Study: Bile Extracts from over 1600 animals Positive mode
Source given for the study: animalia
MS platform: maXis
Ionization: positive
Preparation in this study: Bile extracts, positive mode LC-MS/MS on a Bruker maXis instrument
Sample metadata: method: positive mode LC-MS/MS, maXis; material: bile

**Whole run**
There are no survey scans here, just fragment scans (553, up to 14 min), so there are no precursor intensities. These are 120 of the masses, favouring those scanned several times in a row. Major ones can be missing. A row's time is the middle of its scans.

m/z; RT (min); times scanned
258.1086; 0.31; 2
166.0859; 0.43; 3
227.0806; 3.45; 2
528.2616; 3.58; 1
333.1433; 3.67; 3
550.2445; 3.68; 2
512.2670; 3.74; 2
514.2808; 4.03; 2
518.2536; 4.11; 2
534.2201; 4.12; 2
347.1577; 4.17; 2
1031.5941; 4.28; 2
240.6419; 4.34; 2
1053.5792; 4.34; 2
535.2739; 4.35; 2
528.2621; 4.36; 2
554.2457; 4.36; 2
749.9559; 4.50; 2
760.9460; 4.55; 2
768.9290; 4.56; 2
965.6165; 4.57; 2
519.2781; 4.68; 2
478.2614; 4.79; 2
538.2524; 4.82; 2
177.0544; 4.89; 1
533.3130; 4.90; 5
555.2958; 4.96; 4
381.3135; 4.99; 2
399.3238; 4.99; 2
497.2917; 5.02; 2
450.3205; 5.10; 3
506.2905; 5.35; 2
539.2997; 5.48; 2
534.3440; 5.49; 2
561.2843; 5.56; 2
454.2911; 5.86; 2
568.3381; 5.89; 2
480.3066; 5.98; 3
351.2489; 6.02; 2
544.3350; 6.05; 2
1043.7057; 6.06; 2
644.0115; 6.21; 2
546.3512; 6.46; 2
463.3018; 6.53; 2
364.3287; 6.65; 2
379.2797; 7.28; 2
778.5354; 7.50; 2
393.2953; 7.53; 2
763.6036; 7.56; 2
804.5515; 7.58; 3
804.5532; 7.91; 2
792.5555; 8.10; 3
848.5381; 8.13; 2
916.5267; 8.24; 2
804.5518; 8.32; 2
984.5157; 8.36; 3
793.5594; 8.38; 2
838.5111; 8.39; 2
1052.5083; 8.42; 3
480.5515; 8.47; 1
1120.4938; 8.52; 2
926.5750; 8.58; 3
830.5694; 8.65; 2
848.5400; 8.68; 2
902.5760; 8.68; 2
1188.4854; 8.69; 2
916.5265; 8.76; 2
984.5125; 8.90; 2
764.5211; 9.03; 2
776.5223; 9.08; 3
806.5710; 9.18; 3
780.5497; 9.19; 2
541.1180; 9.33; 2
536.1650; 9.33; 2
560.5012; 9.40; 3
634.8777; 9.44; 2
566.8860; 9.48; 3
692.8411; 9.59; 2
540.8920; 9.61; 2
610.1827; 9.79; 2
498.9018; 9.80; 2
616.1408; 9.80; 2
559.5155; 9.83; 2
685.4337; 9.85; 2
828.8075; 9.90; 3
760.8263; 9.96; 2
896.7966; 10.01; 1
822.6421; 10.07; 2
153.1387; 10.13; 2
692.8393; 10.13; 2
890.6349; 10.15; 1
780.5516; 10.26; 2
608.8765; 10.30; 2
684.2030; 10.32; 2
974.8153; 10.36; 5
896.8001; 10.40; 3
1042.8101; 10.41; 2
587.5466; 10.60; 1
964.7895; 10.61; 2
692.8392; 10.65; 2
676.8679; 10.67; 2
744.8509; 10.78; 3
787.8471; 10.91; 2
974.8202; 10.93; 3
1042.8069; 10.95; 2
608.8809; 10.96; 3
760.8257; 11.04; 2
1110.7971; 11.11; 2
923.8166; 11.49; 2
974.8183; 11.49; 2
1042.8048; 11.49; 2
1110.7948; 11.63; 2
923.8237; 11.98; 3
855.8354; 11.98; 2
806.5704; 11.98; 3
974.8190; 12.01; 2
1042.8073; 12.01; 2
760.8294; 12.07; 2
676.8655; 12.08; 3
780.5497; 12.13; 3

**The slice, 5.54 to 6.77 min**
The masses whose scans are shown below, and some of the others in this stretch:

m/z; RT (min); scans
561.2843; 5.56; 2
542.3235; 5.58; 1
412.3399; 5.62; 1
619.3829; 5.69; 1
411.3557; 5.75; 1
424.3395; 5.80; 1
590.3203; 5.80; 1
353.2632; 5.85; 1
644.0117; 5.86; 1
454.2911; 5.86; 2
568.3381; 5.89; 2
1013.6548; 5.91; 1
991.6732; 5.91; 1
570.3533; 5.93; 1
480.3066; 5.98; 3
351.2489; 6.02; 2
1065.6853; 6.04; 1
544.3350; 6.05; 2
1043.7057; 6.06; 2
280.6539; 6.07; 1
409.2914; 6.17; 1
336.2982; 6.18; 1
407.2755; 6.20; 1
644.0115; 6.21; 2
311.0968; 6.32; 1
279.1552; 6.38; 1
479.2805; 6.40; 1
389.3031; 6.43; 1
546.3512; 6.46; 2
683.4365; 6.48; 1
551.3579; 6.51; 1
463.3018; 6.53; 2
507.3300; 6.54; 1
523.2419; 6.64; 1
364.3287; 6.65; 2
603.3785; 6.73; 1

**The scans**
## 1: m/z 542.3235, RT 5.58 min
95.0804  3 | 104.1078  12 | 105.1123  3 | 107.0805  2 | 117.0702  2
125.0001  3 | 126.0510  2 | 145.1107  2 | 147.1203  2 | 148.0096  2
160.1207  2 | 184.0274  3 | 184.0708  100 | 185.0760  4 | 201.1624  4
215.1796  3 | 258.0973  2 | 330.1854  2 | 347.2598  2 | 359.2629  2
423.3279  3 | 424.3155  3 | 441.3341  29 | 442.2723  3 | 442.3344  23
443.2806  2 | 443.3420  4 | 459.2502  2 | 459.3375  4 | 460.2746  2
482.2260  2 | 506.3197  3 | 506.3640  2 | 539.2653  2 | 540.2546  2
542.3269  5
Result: Level 3: LPC 20:5 | C28H48NO7P | [M+H]+. Double-bond position and branching are not determined.
Annotated peaks: 104.1078 = C5H14NO+ | 201.1624 = C15H21+ | 442.3344 = C28H44NO3+ | 542.3269 = precursor

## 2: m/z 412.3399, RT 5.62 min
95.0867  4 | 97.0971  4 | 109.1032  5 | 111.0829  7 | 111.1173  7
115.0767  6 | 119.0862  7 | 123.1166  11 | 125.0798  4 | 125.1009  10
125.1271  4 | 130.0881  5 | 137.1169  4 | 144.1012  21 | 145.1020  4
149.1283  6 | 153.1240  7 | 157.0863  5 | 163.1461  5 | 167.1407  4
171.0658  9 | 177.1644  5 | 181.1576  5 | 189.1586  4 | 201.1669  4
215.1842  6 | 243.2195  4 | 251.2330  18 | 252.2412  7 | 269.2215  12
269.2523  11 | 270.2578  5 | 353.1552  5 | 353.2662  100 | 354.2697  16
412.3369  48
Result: Ion formula C24H46NO4+; adduct and structure open. Estimated probability 0.92. Class: Fatty Acyls.
Annotated peaks: 111.1173 = C8H15+ | 115.0767 = C6H11O2+ | 119.0862 = C9H11+ | 123.1166 = C9H15+ | 144.1012 = C7H14NO2+ | 157.0863 = C8H13O3+ | 163.1461 = C12H19+ | 171.0658 = C8H11O4+ | 177.1644 = C13H21+ | 181.1576 = C12H21O+ | 353.2662 = C21H37O4+ | 412.3369 = precursor

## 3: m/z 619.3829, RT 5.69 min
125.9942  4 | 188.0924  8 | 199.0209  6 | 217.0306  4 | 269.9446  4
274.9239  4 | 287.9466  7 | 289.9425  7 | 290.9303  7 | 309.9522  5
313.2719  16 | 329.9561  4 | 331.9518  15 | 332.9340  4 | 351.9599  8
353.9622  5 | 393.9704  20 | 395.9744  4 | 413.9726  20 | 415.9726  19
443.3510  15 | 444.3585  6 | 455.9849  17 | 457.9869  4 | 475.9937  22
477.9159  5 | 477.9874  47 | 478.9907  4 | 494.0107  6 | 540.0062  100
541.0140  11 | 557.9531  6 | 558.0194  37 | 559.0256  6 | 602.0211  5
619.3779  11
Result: Best ion formula, uncertain: C35H55O9+. A better scan would help confirm this. Much of the strong signal is not assigned to this ion.

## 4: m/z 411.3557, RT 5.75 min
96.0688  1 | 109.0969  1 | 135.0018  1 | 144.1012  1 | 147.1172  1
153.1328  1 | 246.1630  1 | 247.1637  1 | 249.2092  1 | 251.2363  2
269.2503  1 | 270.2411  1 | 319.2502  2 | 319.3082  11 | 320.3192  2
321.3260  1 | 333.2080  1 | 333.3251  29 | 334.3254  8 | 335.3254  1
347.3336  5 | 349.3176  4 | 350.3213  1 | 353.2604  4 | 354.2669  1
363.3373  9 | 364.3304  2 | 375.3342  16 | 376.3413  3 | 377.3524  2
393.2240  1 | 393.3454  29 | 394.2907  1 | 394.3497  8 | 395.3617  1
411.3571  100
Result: Best ion formula, uncertain: C24H47N2O3+. Estimated probability 0.80.
Annotated peaks: 144.1012 = C7H14NO2+ | 147.1172 = C11H15+ | 251.2363 = C17H31O+ | 319.3082 = C21H39N2+ | 333.3251 = C22H41N2+ | 349.3176 = C22H41N2O+ | 363.3373 = C23H43N2O+ | 375.3342 = C24H43N2O+ | 393.3454 = C24H45N2O2+ | 411.3571 = precursor

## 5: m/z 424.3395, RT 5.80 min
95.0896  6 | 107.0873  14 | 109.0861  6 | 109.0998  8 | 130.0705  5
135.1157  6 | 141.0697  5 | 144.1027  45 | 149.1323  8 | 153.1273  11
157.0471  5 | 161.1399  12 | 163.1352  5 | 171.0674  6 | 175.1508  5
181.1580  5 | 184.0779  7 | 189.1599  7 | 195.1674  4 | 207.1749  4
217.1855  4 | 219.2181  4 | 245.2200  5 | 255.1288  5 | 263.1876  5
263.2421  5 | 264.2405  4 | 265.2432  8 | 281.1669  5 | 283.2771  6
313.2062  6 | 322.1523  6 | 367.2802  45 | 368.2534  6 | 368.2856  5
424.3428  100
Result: Best ion formula, uncertain: C25H46NO4+. A better scan would help confirm this. Estimated probability 0.83.
Annotated peaks: 109.0998 = C8H13+ | 135.1157 = C10H15+ | 141.0697 = C11H9+ | 144.1027 = C7H14NO2+ | 149.1323 = C11H17+ | 153.1273 = C10H17O+ | 181.1580 = C12H21O+ | 207.1749 = C14H23O+ | 367.2802 = C22H39O4+ | 424.3428 = precursor

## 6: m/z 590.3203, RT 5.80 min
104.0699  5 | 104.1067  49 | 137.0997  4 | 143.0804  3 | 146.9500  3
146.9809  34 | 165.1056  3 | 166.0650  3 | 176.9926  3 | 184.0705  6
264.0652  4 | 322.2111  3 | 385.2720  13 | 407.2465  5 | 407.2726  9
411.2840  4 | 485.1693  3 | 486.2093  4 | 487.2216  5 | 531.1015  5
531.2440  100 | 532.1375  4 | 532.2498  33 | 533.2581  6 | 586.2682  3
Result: Tentatively the lipid LPC 22:6 (C30H50NO7P, [M+Na]+). Estimated probability 0.61.
Annotated peaks: 104.0699 = C4H10NO2+ | 104.1067 = C5H14NO+ | 146.9809 = C2H5NaO4P+ | 487.2216 = C25H37NaO6P+ | 531.2440 = C27H41NaO7P+ | 533.2581 = C27H43NaO7P+

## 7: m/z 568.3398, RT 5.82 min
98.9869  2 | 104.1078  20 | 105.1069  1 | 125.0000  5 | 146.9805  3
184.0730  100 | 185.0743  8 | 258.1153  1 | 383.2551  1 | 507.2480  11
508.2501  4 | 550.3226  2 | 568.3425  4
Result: Probably LPC 22:6, C30H50NO7P, as [M+H]+. Estimated probability 0.85.
Annotated peaks: 104.1078 = C5H14NO+ | 125.0000 = C2H6O4P+ | 184.0730 = C5H15NO4P+ | 568.3425 = precursor

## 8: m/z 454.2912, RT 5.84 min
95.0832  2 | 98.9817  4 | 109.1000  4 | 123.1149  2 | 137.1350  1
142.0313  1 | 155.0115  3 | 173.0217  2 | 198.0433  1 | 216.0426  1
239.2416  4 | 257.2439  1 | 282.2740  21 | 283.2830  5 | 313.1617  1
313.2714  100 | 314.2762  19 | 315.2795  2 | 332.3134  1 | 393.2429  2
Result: Level 3: LPE 16:0 | C21H44NO7P | [M+H]+. The spectrum gives chain length, not branching or attachment site.
Annotated peaks: 109.1000 = C8H13+ | 313.2714 = C19H37O3+

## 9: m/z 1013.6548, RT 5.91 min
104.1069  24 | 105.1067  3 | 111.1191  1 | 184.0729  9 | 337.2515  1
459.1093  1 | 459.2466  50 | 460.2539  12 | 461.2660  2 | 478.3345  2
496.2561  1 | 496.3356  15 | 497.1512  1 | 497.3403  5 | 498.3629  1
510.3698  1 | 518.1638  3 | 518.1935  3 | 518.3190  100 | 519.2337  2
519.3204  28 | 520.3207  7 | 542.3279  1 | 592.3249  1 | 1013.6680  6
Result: Ion formula C48H100N2NaO14P2+; adduct and structure open. Estimated probability 0.99. Class: Glycerophospholipids.
Annotated peaks: 104.1069 = C5H14NO+

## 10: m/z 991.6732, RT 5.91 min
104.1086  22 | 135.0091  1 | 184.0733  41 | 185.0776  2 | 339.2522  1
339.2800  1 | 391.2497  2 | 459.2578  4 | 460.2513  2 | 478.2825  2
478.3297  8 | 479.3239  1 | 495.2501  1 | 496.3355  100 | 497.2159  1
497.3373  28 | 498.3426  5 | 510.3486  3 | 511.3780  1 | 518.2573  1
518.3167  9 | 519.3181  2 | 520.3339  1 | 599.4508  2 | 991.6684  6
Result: Ion formula C48H101N2O14P2+; adduct and structure open. Estimated probability 0.98. Class: Glycerophospholipids.
Annotated peaks: 104.1086 = C5H14NO+ | 991.6684 = precursor

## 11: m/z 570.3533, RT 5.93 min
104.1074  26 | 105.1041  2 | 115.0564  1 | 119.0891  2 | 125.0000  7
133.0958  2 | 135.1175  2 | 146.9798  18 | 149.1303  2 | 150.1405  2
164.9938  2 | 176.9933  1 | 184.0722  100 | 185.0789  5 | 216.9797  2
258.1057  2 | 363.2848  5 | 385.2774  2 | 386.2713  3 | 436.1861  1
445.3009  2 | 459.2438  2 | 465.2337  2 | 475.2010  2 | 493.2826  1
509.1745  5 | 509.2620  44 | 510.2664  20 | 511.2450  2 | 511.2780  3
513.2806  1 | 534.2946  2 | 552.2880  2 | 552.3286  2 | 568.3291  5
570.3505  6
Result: C30H53NO7P+; most likely C30H52NO7P as [M+H]+. No structure assigned. Estimated probability 0.88. Class: Glycerophospholipids. A better scan would help confirm this.
Annotated peaks: 104.1074 = C5H14NO+ | 125.0000 = C2H6O4P+ | 184.0722 = C5H15NO4P+ | 185.0789 = C9H13O4+ | 363.2848 = C23H39O3+ | 570.3505 = precursor

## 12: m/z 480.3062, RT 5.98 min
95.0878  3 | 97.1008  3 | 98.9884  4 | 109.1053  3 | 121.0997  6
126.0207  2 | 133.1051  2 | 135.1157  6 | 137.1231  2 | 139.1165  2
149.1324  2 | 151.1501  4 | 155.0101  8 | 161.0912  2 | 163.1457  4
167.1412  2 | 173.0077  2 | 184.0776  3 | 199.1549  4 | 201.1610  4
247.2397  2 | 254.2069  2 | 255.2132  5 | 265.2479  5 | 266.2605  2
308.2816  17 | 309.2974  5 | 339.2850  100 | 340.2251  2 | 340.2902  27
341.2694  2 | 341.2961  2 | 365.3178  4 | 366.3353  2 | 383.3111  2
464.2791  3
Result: Lipid: LPE 18:1 (C23H46NO7P, [M+H]+).
Annotated peaks: 121.0997 = C9H13+ | 135.1157 = C10H15+ | 155.0101 = C3H8O5P+ | 255.2132 = C19H27+ | 339.2850 = C21H39O3+

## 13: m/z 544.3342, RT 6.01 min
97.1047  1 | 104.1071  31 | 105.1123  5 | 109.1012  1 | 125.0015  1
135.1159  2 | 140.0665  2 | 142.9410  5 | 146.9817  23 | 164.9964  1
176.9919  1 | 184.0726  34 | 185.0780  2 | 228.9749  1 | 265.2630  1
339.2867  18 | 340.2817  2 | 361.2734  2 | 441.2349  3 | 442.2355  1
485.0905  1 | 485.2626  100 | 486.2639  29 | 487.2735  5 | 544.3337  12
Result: Tentative: LPC 18:1 (C26H52NO7P, [M+Na]+).
Annotated peaks: 104.1071 = C5H14NO+ | 109.1012 = C8H13+ | 146.9817 = C2H5NaO4P+ | 441.2349 = C21H39NaO6P+ | 485.2626 = C23H43NaO7P+ | 544.3337 = precursor

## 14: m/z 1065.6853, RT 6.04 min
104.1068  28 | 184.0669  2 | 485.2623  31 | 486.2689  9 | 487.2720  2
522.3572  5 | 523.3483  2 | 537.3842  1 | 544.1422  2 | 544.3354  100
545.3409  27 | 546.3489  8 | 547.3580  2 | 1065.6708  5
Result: Comes out with scan 13, and the two masses fit one molecule, C26H52NO7P, as [M+Na]+ there and [2M+Na]+ here. The ion is then C52H104N2NaO14P2+.

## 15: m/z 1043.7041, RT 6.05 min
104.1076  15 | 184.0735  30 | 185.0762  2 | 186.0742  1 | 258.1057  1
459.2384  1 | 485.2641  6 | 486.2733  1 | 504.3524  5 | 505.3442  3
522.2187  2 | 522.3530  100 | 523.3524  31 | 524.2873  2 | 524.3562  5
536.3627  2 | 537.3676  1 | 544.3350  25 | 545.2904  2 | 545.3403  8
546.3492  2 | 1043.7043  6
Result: Comes out with scan 13, and the two masses fit one molecule, C26H52NO7P, as [M+Na]+ there and [2M+H]+ here. So this ion is probably C52H105N2O14P2+.

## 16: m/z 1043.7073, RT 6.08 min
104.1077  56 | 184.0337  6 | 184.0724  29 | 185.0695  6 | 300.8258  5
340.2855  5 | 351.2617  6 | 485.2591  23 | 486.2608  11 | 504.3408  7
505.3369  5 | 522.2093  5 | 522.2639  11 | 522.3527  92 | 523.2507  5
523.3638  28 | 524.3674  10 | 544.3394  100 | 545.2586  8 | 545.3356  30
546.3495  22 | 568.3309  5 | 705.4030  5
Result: Comes out with scan 13, and the two masses fit one molecule, C26H52NO7P, as [M+Na]+ there and [2M+H]+ here. That would make the ion C52H105N2O14P2+.

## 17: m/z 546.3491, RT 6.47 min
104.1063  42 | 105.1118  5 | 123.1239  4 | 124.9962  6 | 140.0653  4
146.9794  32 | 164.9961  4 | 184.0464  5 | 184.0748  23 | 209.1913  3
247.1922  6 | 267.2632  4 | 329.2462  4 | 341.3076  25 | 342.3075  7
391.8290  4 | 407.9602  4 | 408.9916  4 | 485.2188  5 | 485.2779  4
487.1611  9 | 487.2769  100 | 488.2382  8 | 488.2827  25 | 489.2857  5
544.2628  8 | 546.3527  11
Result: Tentatively the lipid LPC 18:0 (C26H54NO7P, [M+Na]+). Estimated probability 0.52.
Annotated peaks: 104.1063 = C5H14NO+ | 487.2769 = C23H45NaO7P+ | 546.3527 = precursor

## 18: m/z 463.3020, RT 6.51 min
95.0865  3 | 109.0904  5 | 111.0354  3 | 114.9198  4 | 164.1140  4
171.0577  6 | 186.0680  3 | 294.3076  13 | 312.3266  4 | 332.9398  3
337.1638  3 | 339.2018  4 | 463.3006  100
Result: Ion formula C25H44NaO6+; adduct and structure open. Another ion of the same compound would help confirm this.

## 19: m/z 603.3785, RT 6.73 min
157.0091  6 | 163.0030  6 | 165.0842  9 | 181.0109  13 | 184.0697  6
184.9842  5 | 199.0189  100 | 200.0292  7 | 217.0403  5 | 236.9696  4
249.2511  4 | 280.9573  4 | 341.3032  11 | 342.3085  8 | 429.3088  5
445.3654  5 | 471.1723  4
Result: Best ion formula, uncertain: C33H56NaO8+. A better scan would help confirm this.

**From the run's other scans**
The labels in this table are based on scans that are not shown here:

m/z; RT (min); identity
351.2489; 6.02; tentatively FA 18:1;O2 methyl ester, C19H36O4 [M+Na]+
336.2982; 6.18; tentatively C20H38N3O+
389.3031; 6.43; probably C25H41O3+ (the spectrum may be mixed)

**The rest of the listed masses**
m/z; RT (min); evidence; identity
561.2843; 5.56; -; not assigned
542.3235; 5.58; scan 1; LPC 20:5, C28H48NO7P [M+H]+
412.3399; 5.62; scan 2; C24H46NO4+
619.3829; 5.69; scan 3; tentatively C35H55O9+ (the spectrum may be mixed)
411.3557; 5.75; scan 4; tentatively C24H47N2O3+
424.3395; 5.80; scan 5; tentatively C25H46NO4+
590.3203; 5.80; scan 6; tentatively LPC 22:6, C30H50NO7P [M+Na]+
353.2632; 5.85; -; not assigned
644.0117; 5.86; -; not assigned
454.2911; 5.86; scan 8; LPE 16:0, C21H44NO7P [M+H]+
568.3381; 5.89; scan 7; likely LPC 22:6, C30H50NO7P [M+H]+
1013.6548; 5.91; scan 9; C48H100N2NaO14P2+
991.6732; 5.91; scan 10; C48H101N2O14P2+
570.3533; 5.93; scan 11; probably C30H52NO7P [M+H]+
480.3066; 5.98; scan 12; LPE 18:1, C23H46NO7P [M+H]+
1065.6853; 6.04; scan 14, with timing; probably [2M+Na]+ of the molecule that gives 544.3350 (tentatively LPC 18:1 or an isomer)
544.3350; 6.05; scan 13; tentatively LPC 18:1 or an isomer, C26H52NO7P [M+Na]+
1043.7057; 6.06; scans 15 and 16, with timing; probably [2M+H]+ of the molecule that gives 544.3350 (tentatively LPC 18:1 or an isomer)
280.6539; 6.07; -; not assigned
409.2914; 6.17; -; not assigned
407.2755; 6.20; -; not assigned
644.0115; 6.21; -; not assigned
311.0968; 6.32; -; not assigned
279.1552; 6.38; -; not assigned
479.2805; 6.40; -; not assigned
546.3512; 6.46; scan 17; tentatively LPC 18:0, C26H54NO7P [M+Na]+
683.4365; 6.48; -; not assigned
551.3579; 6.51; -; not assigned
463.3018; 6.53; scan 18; probably C25H44NaO6+
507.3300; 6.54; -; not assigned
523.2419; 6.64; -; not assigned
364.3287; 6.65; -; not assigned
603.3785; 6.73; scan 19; tentatively C33H56NaO8+

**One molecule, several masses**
- At 6.05 min, 3 masses probably come from one molecule, tentatively LPC 18:1 or an isomer (C26H52NO7P): 544.3350 [M+Na]+, 1043.7057 [2M+H]+ and 1065.6853 [2M+Na]+.